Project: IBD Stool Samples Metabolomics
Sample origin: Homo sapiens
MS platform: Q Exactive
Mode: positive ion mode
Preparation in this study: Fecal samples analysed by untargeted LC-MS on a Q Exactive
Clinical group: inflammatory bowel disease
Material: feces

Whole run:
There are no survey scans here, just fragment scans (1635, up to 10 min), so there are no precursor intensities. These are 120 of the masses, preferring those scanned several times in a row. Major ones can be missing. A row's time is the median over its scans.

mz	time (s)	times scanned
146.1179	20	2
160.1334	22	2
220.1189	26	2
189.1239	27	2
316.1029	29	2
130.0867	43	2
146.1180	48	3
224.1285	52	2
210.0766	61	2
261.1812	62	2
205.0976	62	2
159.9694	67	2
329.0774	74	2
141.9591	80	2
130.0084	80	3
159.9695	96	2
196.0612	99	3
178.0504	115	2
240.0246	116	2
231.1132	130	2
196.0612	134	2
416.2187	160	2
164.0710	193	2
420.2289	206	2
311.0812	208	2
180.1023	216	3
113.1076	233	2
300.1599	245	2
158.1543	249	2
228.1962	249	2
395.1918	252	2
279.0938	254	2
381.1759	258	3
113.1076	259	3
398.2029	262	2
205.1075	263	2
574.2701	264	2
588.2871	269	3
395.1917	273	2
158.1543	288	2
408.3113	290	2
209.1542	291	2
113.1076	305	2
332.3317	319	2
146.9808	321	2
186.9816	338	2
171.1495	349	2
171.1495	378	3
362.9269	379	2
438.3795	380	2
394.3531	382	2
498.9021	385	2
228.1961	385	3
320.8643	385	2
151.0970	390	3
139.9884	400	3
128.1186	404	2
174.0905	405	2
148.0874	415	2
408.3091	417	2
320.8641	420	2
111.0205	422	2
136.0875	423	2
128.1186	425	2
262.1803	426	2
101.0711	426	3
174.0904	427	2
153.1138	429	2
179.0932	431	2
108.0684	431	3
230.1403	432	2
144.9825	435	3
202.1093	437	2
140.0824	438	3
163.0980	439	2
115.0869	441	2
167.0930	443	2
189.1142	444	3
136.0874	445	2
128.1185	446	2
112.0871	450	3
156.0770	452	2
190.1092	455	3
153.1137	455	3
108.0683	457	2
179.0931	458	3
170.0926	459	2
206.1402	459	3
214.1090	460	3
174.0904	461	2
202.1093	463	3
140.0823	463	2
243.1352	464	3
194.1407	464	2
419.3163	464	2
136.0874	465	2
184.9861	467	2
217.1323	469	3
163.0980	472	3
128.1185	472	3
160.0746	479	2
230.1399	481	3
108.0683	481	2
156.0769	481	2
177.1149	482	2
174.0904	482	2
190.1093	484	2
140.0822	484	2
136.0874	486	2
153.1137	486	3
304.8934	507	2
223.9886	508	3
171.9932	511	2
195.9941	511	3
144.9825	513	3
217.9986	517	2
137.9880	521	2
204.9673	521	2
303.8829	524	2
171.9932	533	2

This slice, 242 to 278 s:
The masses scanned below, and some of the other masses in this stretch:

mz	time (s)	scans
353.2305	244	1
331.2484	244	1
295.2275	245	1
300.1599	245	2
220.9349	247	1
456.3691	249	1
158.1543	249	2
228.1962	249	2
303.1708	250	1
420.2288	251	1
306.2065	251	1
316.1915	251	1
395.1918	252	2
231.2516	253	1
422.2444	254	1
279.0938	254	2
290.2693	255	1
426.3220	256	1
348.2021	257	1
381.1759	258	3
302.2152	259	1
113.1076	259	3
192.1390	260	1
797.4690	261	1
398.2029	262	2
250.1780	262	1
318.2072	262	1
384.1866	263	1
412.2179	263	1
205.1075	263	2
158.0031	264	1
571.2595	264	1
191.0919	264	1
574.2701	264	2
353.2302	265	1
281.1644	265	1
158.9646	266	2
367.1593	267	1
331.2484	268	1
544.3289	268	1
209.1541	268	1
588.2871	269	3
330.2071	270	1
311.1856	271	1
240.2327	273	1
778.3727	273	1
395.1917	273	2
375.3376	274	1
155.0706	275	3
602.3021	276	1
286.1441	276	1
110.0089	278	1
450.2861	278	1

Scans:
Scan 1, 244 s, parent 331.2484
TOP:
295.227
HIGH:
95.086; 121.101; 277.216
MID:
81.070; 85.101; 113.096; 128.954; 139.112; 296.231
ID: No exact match. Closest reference: FA 18:1;O2 ([M+H]+ 315.2530), shifted by +15.9949 (+O). 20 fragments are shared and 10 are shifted. So [M+H]+ of C18H34O5. Treat the relationship as a lead only.
Peak formulas, by exact mass: 81.070 C6H9+; 85.101 C6H13+; 95.086 C7H11+; 113.096 C7H13O+; 121.101 C9H13+; 139.112 C9H15O+; 277.216 C18H29O2+ loss of 3 H2O; 295.227 C18H31O3+ loss of 2 H2O

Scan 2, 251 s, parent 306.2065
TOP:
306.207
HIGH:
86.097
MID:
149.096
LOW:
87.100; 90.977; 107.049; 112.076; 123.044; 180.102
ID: Ion C18H28NO3+, likely [M+H]+ of C18H27NO3; structure open.
Peak formulas, by exact mass: 86.097 C5H12N+; 107.049 C7H7O+; 112.076 C6H10NO+; 123.044 C7H7O2+; 149.096 C10H13O+; 180.102 C10H14NO2+; 306.207 C18H28NO3+ (precursor)
Candidates for C18H27NO3 [M+H]+, with the chance of each: O=C(CCCCCCc1ccc(O)c(O)c1)N1CCCCC1 (in silico) 23%; something else 77%

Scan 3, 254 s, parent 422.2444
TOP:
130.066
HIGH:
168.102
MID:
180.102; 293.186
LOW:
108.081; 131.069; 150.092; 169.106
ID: Ion C25H32N3O3+, likely [M+H]+ of C25H31N3O3; structure open.
Peak formulas, by exact mass: 108.081 C7H10N+; 130.066 C9H8N+; 150.092 C9H12NO+; 168.102 C9H14NO2+; 180.102 C10H14NO2+; 293.186 C16H25N2O3+

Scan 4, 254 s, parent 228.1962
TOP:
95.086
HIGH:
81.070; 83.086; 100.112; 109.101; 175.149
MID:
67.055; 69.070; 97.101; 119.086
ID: Ion formula C13H26NO2+; adduct and structure open. Likely class: Fatty Acyls.
Peak formulas, by exact mass: 67.055 C5H7+; 69.070 C5H9+; 81.070 C6H9+; 83.086 C6H11+; 95.086 C7H11+; 97.101 C7H13+; 100.112 C6H14N+; 109.101 C8H13+; 119.086 C9H11+; 175.149 C13H19+ loss of 2 H2O + NH3

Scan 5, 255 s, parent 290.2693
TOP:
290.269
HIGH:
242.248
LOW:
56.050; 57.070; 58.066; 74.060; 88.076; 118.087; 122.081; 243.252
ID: Ion C16H36NO3+, likely [M+H]+ of C16H35NO3; structure open. Likely class: Organonitrogen compounds.
Peak formulas, by exact mass: 56.050 C3H6N+; 57.070 C4H9+; 58.066 C3H8N+; 74.060 C3H8NO+; 88.076 C4H10NO+; 118.087 C5H12NO2+; 122.081 C4H12NO3+; 242.248 C15H32NO+ loss of CH4O2; 290.269 C16H36NO3+ (precursor)
Candidates for C16H35NO3 [M+H]+, with the chance of each: N,N-bis(2-hydroxyethyl)dodecan-1-amine oxide, CCCCCCCCCCCC[N+]([O-])(CCO)CCO 49%; something else 51%

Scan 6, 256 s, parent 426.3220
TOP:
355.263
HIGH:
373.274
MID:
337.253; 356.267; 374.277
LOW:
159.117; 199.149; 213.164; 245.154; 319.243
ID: C24H40O5, seen as [M+NH4]+. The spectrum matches cholic acid, CC(CCC(=O)O)C1CCC2C3C(O)CC4CC(O)CCC4(C)C3CC(O)C12C (MSI level 2). No standard was run, so an isomer is possible.
Peak formulas, by exact mass: 159.117 C12H15+; 199.149 C15H19+; 213.164 C16H21+; 337.253 C24H33O+; 355.263 C24H35O2+; 373.274 C24H37O3+ loss of 2 H2O + NH3

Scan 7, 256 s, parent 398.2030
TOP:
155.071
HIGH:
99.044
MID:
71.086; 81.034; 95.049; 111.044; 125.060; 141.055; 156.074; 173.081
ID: Ion C16H32NO10+, likely [M+NH4]+ of C16H28O10; structure open.
Peak formulas, by exact mass: 71.086 C5H11+; 81.034 C5H5O+; 95.049 C6H7O+; 99.044 C5H7O2+; 111.044 C6H7O2+; 125.060 C7H9O2+; 141.055 C7H9O3+; 155.071 C8H11O3+; 173.081 C8H13O4+

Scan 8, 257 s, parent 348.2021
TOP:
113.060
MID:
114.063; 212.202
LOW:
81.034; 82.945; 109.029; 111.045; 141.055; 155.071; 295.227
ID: Tentatively Tetraethylene glycol dimethacrylate, C=C(C)C(=O)OCCOCCOCCOCCOC(=O)C(=C)C (C16H26O7, [M+NH4]+).
Peak formulas, by exact mass: 81.034 C5H5O+; 109.029 C6H5O2+; 111.045 C6H7O2+; 113.060 C6H9O2+; 141.055 C7H9O3+; 155.071 C8H11O3+; 212.202 C13H26NO+
Candidates for C16H26O7 [M+NH4]+, with the chance of each: Tetraethylene glycol dimethacrylate, C=C(C)C(=O)OCCOCCOCCOCCOC(=O)C(=C)C 59%; something else 41%

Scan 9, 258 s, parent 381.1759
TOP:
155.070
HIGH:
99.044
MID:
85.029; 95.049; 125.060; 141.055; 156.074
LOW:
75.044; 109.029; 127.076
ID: Appears at about the same time as scan 7, and together they fit one molecule, C16H28O10, as [M+NH4]+ there and [M+H]+ here. So this ion is probably C16H29O10+.
Peak formulas, by exact mass: 75.044 C3H7O2+; 85.029 C4H5O2+; 95.049 C6H7O+; 99.044 C5H7O2+; 109.029 C6H5O2+; 125.060 C7H9O2+; 127.076 C7H11O2+; 141.055 C7H9O3+; 155.070 C8H11O3+

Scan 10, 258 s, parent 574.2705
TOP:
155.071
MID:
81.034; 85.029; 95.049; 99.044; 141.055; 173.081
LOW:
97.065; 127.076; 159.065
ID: Ion C23H44NO15+, likely [M+NH4]+ of C23H40O15; structure open.
Peak formulas, by exact mass: 81.034 C5H5O+; 85.029 C4H5O2+; 95.049 C6H7O+; 97.065 C6H9O+; 99.044 C5H7O2+; 127.076 C7H11O2+; 141.055 C7H9O3+; 155.071 C8H11O3+; 159.065 C7H11O4+; 173.081 C8H13O4+

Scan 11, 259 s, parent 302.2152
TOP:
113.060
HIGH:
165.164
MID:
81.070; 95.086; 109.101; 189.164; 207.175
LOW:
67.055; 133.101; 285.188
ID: Best ion formula, uncertain: C16H32NO2S+. A better scan would help confirm this.
Peak formulas, by exact mass: 67.055 C5H7+; 81.070 C6H9+; 95.086 C7H11+; 109.101 C8H13+; 113.060 C6H9O2+; 133.101 C10H13+; 165.164 C12H21+; 189.164 C14H21+; 207.175 C14H23O+; 285.188 C16H29O2S+ loss of NH3

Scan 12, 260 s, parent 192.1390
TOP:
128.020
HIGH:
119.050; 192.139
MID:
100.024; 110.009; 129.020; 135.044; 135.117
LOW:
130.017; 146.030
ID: Best ion formula, uncertain: C12H18NO+. Some main peaks are unassigned, so the spectrum may be mixed.

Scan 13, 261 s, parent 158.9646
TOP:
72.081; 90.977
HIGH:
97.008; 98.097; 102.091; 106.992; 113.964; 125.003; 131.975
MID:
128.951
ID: No annotation.

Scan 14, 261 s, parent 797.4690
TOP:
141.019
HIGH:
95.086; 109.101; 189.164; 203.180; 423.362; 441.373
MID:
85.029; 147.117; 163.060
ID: [M+H]+ of C42H68O14; a weak lead is Soyasaponin III, CC1(C)CC(O)C2(C)CCC3(C)C(=CCC4C5(C)CCC(OC6OC(C(=O)O)C(O)C(O)C6OC6OC(CO)C(O)C(O)C6O)C(C)(CO)C5CCC43C)C2C1 or something close to it.
Peak formulas, by exact mass: 85.029 C4H5O2+; 95.086 C7H11+; 109.101 C8H13+; 141.019 C6H5O4+; 147.117 C11H15+; 163.060 C6H11O5+; 189.164 C14H21+; 203.180 C15H23+; 423.362 C30H47O+; 441.373 C30H49O2+
Candidates for C42H68O14 [M+H]+, with the chance of each: Soyasaponin III, CC1(C)CC(O)C2(C)CCC3(C)C(=CCC4C5(C)CCC(OC6OC(C(=O)O)C(O)C(O)C6OC6OC(CO)C(O)C(O)C6O)C(C)(CO)C5CCC43C)C2C1 29%; something else 71%

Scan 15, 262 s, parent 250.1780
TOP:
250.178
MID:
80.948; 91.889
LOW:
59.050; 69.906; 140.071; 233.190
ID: Ion formula C13H25NNaO2+; adduct and structure open. This ion alone may not settle the call.

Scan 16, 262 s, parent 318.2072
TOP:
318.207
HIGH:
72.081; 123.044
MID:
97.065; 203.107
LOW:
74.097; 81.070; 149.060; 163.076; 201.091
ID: Ion formula C19H28NO3+; adduct and structure open.
Peak formulas, by exact mass: 72.081 C4H10N+; 74.097 C4H12N+; 81.070 C6H9+; 97.065 C6H9O+; 123.044 C7H7O2+; 149.060 C9H9O2+; 163.076 C10H11O2+; 201.091 C13H13O2+; 203.107 C13H15O2+; 318.207 C19H28NO3+ (precursor)

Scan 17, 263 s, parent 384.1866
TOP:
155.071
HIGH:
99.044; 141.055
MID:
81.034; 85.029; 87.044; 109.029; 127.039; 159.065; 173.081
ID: Ion C15H30NO10+, likely [M+NH4]+ of C15H26O10; structure open.
Peak formulas, by exact mass: 81.034 C5H5O+; 85.029 C4H5O2+; 87.044 C4H7O2+; 99.044 C5H7O2+; 109.029 C6H5O2+; 127.039 C6H7O3+; 141.055 C7H9O3+; 155.071 C8H11O3+; 159.065 C7H11O4+; 173.081 C8H13O4+

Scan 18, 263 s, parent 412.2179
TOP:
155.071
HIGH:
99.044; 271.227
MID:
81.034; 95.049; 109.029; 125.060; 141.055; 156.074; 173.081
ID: Ion C17H34NO10+, likely [M+NH4]+ of C17H30O10; structure open.
Peak formulas, by exact mass: 81.034 C5H5O+; 95.049 C6H7O+; 99.044 C5H7O2+; 109.029 C6H5O2+; 125.060 C7H9O2+; 141.055 C7H9O3+; 155.071 C8H11O3+; 173.081 C8H13O4+; 271.227 C16H31O3+

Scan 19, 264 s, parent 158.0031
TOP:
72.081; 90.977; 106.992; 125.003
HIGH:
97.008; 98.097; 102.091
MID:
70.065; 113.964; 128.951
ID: Not annotated.

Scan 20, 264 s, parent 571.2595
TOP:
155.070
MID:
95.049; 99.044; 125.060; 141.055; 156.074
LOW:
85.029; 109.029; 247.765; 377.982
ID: Ion C24H43O15+, likely [M+H]+ of C24H42O15; structure open.
Peak formulas, by exact mass: 85.029 C4H5O2+; 95.049 C6H7O+; 99.044 C5H7O2+; 109.029 C6H5O2+; 125.060 C7H9O2+; 141.055 C7H9O3+; 155.070 C8H11O3+
Candidates for C24H44O16 [M+H-H2O]+, with the chance of each: COCC1OC(OC2C(COC)OC(OC3C(COC)OC(O)C(OC)C3O)C(OC)C2O)C(OC)C(O)C1O 14%; COCC1OC(OC2C(COC)OC(OC3C(COC)OC(O)C(O)C3OC)C(O)C2OC)C(O)C(OC)C1O 6%; COC1C(O)OC(CO)C(OC2OC(CO)C(OC3OC(CO)C(O)C(OC)C3OC)C(OC)C2OC)C1OC 4%; something else 76%

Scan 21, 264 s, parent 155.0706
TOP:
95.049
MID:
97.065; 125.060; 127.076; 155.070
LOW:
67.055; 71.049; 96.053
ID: Ion formula C8H11O3+; adduct and structure open.
Peak formulas, by exact mass: 67.055 C5H7+ loss of C3H4O3; 71.049 C4H7O+ loss of C4H4O2; 95.049 C6H7O+ loss of C2H4O2; 97.065 C6H9O+ loss of C2H2O2; 125.060 C7H9O2+ loss of CH2O; 127.076 C7H11O2+ loss of CO; 155.070 C8H11O3+ (precursor)

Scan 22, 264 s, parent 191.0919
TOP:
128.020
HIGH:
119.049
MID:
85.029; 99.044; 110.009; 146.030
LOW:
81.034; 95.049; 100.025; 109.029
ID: Best ion formula, uncertain: C8H15O5+. Some main peaks are unassigned, so the spectrum may be mixed.

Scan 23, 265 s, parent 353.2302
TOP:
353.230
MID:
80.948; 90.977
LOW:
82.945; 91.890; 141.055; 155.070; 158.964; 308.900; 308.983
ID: Best ion formula, uncertain: C18H34NaO5+. A better scan would help confirm this.

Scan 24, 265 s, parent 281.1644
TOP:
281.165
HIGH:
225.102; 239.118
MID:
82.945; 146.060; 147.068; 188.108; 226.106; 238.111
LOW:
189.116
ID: Best ion formula, uncertain: C18H21N2O+.
Peak formulas, by exact mass: 146.060 C9H8NO+; 147.068 C9H9NO+•; 188.108 C12H14NO+ loss of C6H7N; 189.116 C12H15NO+•; 225.102 C14H13N2O+ loss of C4H8; 238.111 C15H14N2O+•; 239.118 C15H15N2O+ loss of C3H6; 281.165 C18H21N2O+ (precursor)

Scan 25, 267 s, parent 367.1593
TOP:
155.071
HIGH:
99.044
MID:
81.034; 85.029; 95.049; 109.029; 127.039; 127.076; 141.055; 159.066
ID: Appears at about the same time as scan 17, and the two masses fit one molecule, C15H26O10, as [M+NH4]+ there and [M+H]+ here. That would make the ion C15H27O10+.
Peak formulas, by exact mass: 81.034 C5H5O+; 85.029 C4H5O2+; 95.049 C6H7O+; 99.044 C5H7O2+; 109.029 C6H5O2+; 127.039 C6H7O3+; 127.076 C7H11O2+; 141.055 C7H9O3+; 155.071 C8H11O3+; 159.066 C7H11O4+

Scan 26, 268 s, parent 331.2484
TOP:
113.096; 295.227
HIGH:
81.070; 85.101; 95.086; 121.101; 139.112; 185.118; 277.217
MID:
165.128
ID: Losses from the precursor: 2 H2O to 295.227, 3 H2O to 277.217. Small ions: 139.112 C9H15O+, 121.101 C9H13+, 113.096 C7H13O+, 95.086 C7H11+, 85.101 C6H13+, 81.070 C6H9+.

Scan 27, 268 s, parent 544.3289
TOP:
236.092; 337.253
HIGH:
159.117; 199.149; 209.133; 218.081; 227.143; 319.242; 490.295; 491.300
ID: Ion C31H46NO7+, likely [M+H]+ of C31H45NO7; structure open. Likely class: Steroids and steroid derivatives.
Peak formulas, by exact mass: 159.117 C12H15+; 199.149 C15H19+; 209.133 C16H17+; 218.081 C12H12NO3+; 227.143 C16H19O+; 236.092 C12H14NO4+; 319.242 C24H31+; 337.253 C24H33O+; 490.295 C31H40NO4+ loss of 3 H2O; 491.300 C28H43O7+ loss of C3H3N
Candidates for C31H45NO7 [M+H]+, with the chance of each: CC(CCC(=O)Nc1ccc(O)c(C(=O)O)c1)C1CCC2C3C(O)CC4CC(O)CCC4(C)C3CC(O)C12C (in silico) 17%; something else 83%

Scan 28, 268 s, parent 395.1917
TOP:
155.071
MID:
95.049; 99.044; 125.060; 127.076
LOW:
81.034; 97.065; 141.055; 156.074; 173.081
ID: Ion C17H31O10+, likely [M+H]+ of C17H30O10; structure open.
Peak formulas, by exact mass: 81.034 C5H5O+; 95.049 C6H7O+; 97.065 C6H9O+; 99.044 C5H7O2+; 125.060 C7H9O2+; 127.076 C7H11O2+; 141.055 C7H9O3+; 155.071 C8H11O3+; 173.081 C8H13O4+
Candidates for C17H30O10 [M+H]+, with the chance of each: COCC1OC(OC2C3COC(O3)C(OC)C2OC)C(OC)C(OC)C1O (in silico) 10%; COCC1OC(OC2C3COC(O3)C(O)C2OC)C(OC)C(OC)C1OC (in silico) 3%; COCC1OC(OC2C=C(OC)C(O)OC2CO)C(OC)C(OC)C1OC 3%; COCC1OC(OC2C3COC(O3)C(OC)C2OC)C(O)C(OC)C1OC (in silico) 3%; something else 81%

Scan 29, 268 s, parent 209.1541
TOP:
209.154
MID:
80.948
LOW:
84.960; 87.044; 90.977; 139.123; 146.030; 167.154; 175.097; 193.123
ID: Best ion formula, uncertain: C13H21O2+. A better scan would help confirm this.

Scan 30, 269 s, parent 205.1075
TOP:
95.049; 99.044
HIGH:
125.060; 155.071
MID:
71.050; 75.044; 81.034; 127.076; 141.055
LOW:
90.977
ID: Ion formula C9H17O5+; adduct and structure open.
Peak formulas, by exact mass: 71.050 C4H7O+; 75.044 C3H7O2+; 81.034 C5H5O+; 95.049 C6H7O+; 99.044 C5H7O2+; 125.060 C7H9O2+; 127.076 C7H11O2+ loss of C2H6O3; 141.055 C7H9O3+; 155.071 C8H11O3+

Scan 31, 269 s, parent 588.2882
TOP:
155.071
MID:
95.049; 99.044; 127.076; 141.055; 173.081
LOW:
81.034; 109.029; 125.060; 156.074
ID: Elutes with scan 20, and together they fit one molecule, C24H42O15, as [M+H]+ there and [M+NH4]+ here. That would make the ion C24H46NO15+.
Peak formulas, by exact mass: 81.034 C5H5O+; 95.049 C6H7O+; 99.044 C5H7O2+; 109.029 C6H5O2+; 125.060 C7H9O2+; 127.076 C7H11O2+; 141.055 C7H9O3+; 155.071 C8H11O3+; 173.081 C8H13O4+

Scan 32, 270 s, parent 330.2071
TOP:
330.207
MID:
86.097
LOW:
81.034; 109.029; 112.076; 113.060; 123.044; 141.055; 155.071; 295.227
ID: Best ion formula, uncertain: C20H28NO3+.
Peak formulas, by exact mass: 81.034 C5H5O+; 86.097 C5H12N+; 109.029 C6H5O2+; 112.076 C6H10NO+; 113.060 C6H9O2+; 123.044 C7H7O2+; 141.055 C7H9O3+; 155.071 C8H11O3+; 330.207 C20H28NO3+ (precursor)
Candidates for C20H27NO3 [M+H]+, with the chance of each: Pipertipine, O=C(CCCCCC=Cc1ccc2c(c1)OCO2)N1CCCCC1 30%; something else 70%

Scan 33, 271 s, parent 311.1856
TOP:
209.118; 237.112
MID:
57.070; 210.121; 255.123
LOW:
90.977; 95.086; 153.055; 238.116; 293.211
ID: Ion C17H27O5+, likely [M+H]+ of C17H26O5; structure open. A better scan would help confirm this.
Peak formulas, by exact mass: 57.070 C4H9+; 95.086 C7H11+; 153.055 C8H9O3+; 209.118 C12H17O3+; 237.112 C13H17O4+ loss of C4H10O; 255.123 C13H19O5+ loss of C4H8

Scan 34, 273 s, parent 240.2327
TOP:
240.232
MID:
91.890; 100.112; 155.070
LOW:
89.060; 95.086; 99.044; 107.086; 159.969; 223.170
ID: Best ion formula, uncertain: C15H30NO+.

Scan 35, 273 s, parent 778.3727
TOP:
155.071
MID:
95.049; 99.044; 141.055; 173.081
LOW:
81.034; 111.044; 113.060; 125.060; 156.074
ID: Best ion formula, uncertain: C32H60NO20+.
Peak formulas, by exact mass: 81.034 C5H5O+; 95.049 C6H7O+; 99.044 C5H7O2+; 111.044 C6H7O2+; 113.060 C6H9O2+; 125.060 C7H9O2+; 141.055 C7H9O3+; 155.071 C8H11O3+; 173.081 C8H13O4+

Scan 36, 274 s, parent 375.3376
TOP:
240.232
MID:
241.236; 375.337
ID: [M]+ of C24H43N2O; probably benzyl-[3-(dodecanoylamino)propyl]-dimethylazanium, CCCCCCCCCCCC(=O)NCCC[N+](C)(C)Cc1ccccc1 or a near isomer.
Peak formulas, by exact mass: 240.232 C15H30NO+; 375.337 C24H43N2O+ (precursor)

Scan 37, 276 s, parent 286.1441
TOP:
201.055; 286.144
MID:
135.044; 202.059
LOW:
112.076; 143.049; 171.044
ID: [M+H]+ of Piperine (C17H19NO3); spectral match. O=C(C=CC=Cc1ccc2c(c1)OCO2)N1CCCCC1 Stereochemistry is not determined.
Peak formulas, by exact mass: 112.076 C6H10NO+ (piece *C(=O)N1CCCCC1); 135.044 C8H7O2+; 143.049 C10H7O+; 171.044 C11H7O2+; 201.055 C12H9O3+ (piece *C(=O)C=CC=Cc1ccc2c(c1)OCO2); 286.144 C17H20NO3+ (precursor)

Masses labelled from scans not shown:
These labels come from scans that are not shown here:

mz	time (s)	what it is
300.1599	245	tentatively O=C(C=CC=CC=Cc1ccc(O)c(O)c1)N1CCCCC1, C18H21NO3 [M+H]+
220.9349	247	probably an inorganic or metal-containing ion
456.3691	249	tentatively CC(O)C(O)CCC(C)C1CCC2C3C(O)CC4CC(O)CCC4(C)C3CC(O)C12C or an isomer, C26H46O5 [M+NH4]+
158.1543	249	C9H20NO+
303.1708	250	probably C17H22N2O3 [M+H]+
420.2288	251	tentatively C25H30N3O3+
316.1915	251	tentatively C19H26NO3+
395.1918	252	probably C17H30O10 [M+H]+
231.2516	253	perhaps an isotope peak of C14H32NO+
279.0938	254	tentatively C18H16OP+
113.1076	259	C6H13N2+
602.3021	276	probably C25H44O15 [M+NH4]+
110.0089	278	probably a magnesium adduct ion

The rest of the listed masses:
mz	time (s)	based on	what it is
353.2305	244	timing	probably [M+Na]+ of the molecule that gives 331.2484 (C18H34O5)
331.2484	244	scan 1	probably C18H34O5 [M+H]+
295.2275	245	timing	probably [M+H-2H2O]+ of the molecule that gives 331.2484 (C18H34O5)
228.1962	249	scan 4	C13H26NO2+
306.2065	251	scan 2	probably C18H27NO3 [M+H]+
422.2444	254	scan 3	probably C25H31N3O3 [M+H]+
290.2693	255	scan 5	probably C16H35NO3 [M+H]+
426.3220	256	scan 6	putatively cholic acid, C24H40O5 [M+NH4]+
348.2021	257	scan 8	tentatively Tetraethylene glycol dimethacrylate, C16H26O7 [M+NH4]+, usually a lab contaminant
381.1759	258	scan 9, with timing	probably [M+H]+ of the molecule that gives 398.2029 (C16H28O10)
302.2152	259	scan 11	tentatively C16H32NO2S+
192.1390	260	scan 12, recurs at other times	tentatively C12H18NO+ (the spectrum may be mixed) (perhaps background, or a peak's tail)
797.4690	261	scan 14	tentatively Soyasaponin III or an isomer, C42H68O14 [M+H]+
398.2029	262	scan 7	probably C16H28O10 [M+NH4]+
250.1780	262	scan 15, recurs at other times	probably C13H25NNaO2+ (perhaps background, or a peak's tail)
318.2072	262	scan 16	C19H28NO3+
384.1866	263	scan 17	probably C15H26O10 [M+NH4]+
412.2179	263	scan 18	probably C17H30O10 [M+NH4]+
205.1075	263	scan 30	C9H17O5+
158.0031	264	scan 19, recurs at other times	not assigned (perhaps background, or a peak's tail)
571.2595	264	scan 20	probably C24H42O15 [M+H]+
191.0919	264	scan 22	tentatively C8H15O5+ (the spectrum may be mixed)
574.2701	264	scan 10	probably C23H40O15 [M+NH4]+
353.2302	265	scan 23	tentatively C18H34NaO5+
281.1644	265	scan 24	tentatively C18H21N2O+
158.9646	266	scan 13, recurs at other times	not assigned (perhaps background, or a peak's tail)
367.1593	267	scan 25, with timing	probably [M+H]+ of the molecule that gives 384.1866 (C15H26O10)
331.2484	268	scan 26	not assigned
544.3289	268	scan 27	probably C31H45NO7 [M+H]+
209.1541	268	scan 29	tentatively C13H21O2+
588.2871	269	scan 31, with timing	probably [M+NH4]+ of the molecule that gives 571.2595 (C24H42O15)
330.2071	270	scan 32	tentatively C20H28NO3+
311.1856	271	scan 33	probably C17H26O5 [M+H]+
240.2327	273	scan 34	tentatively C15H30NO+
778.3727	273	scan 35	tentatively C32H60NO20+
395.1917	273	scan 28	probably C17H30O10 [M+H]+
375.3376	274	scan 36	likely benzyl-[3-(dodecanoylamino)propyl]-dimethylazanium or an isomer, C24H43N2O [M]+, usually a lab contaminant
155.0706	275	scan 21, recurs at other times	C8H11O3+ (perhaps background, or a peak's tail)
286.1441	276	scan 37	putatively Piperine, C17H19NO3 [M+H]+
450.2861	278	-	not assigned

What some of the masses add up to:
- At 244 s, 3 masses probably come from one molecule, C18H34O5: 331.2484 [M+H]+, 353.2305 [M+Na]+ and 295.2275 [M+H-2H2O]+.
- At 262 s, 2 masses probably come from one molecule, C16H28O10: 398.2029 [M+NH4]+ and 381.1759 [M+H]+.
- At 263 s, 2 masses probably come from one molecule, C15H26O10: 384.1866 [M+NH4]+ and 367.1593 [M+H]+.
- At 264 s, 2 masses probably come from one molecule, C24H42O15: 571.2595 [M+H]+ and 588.2871 [M+NH4]+.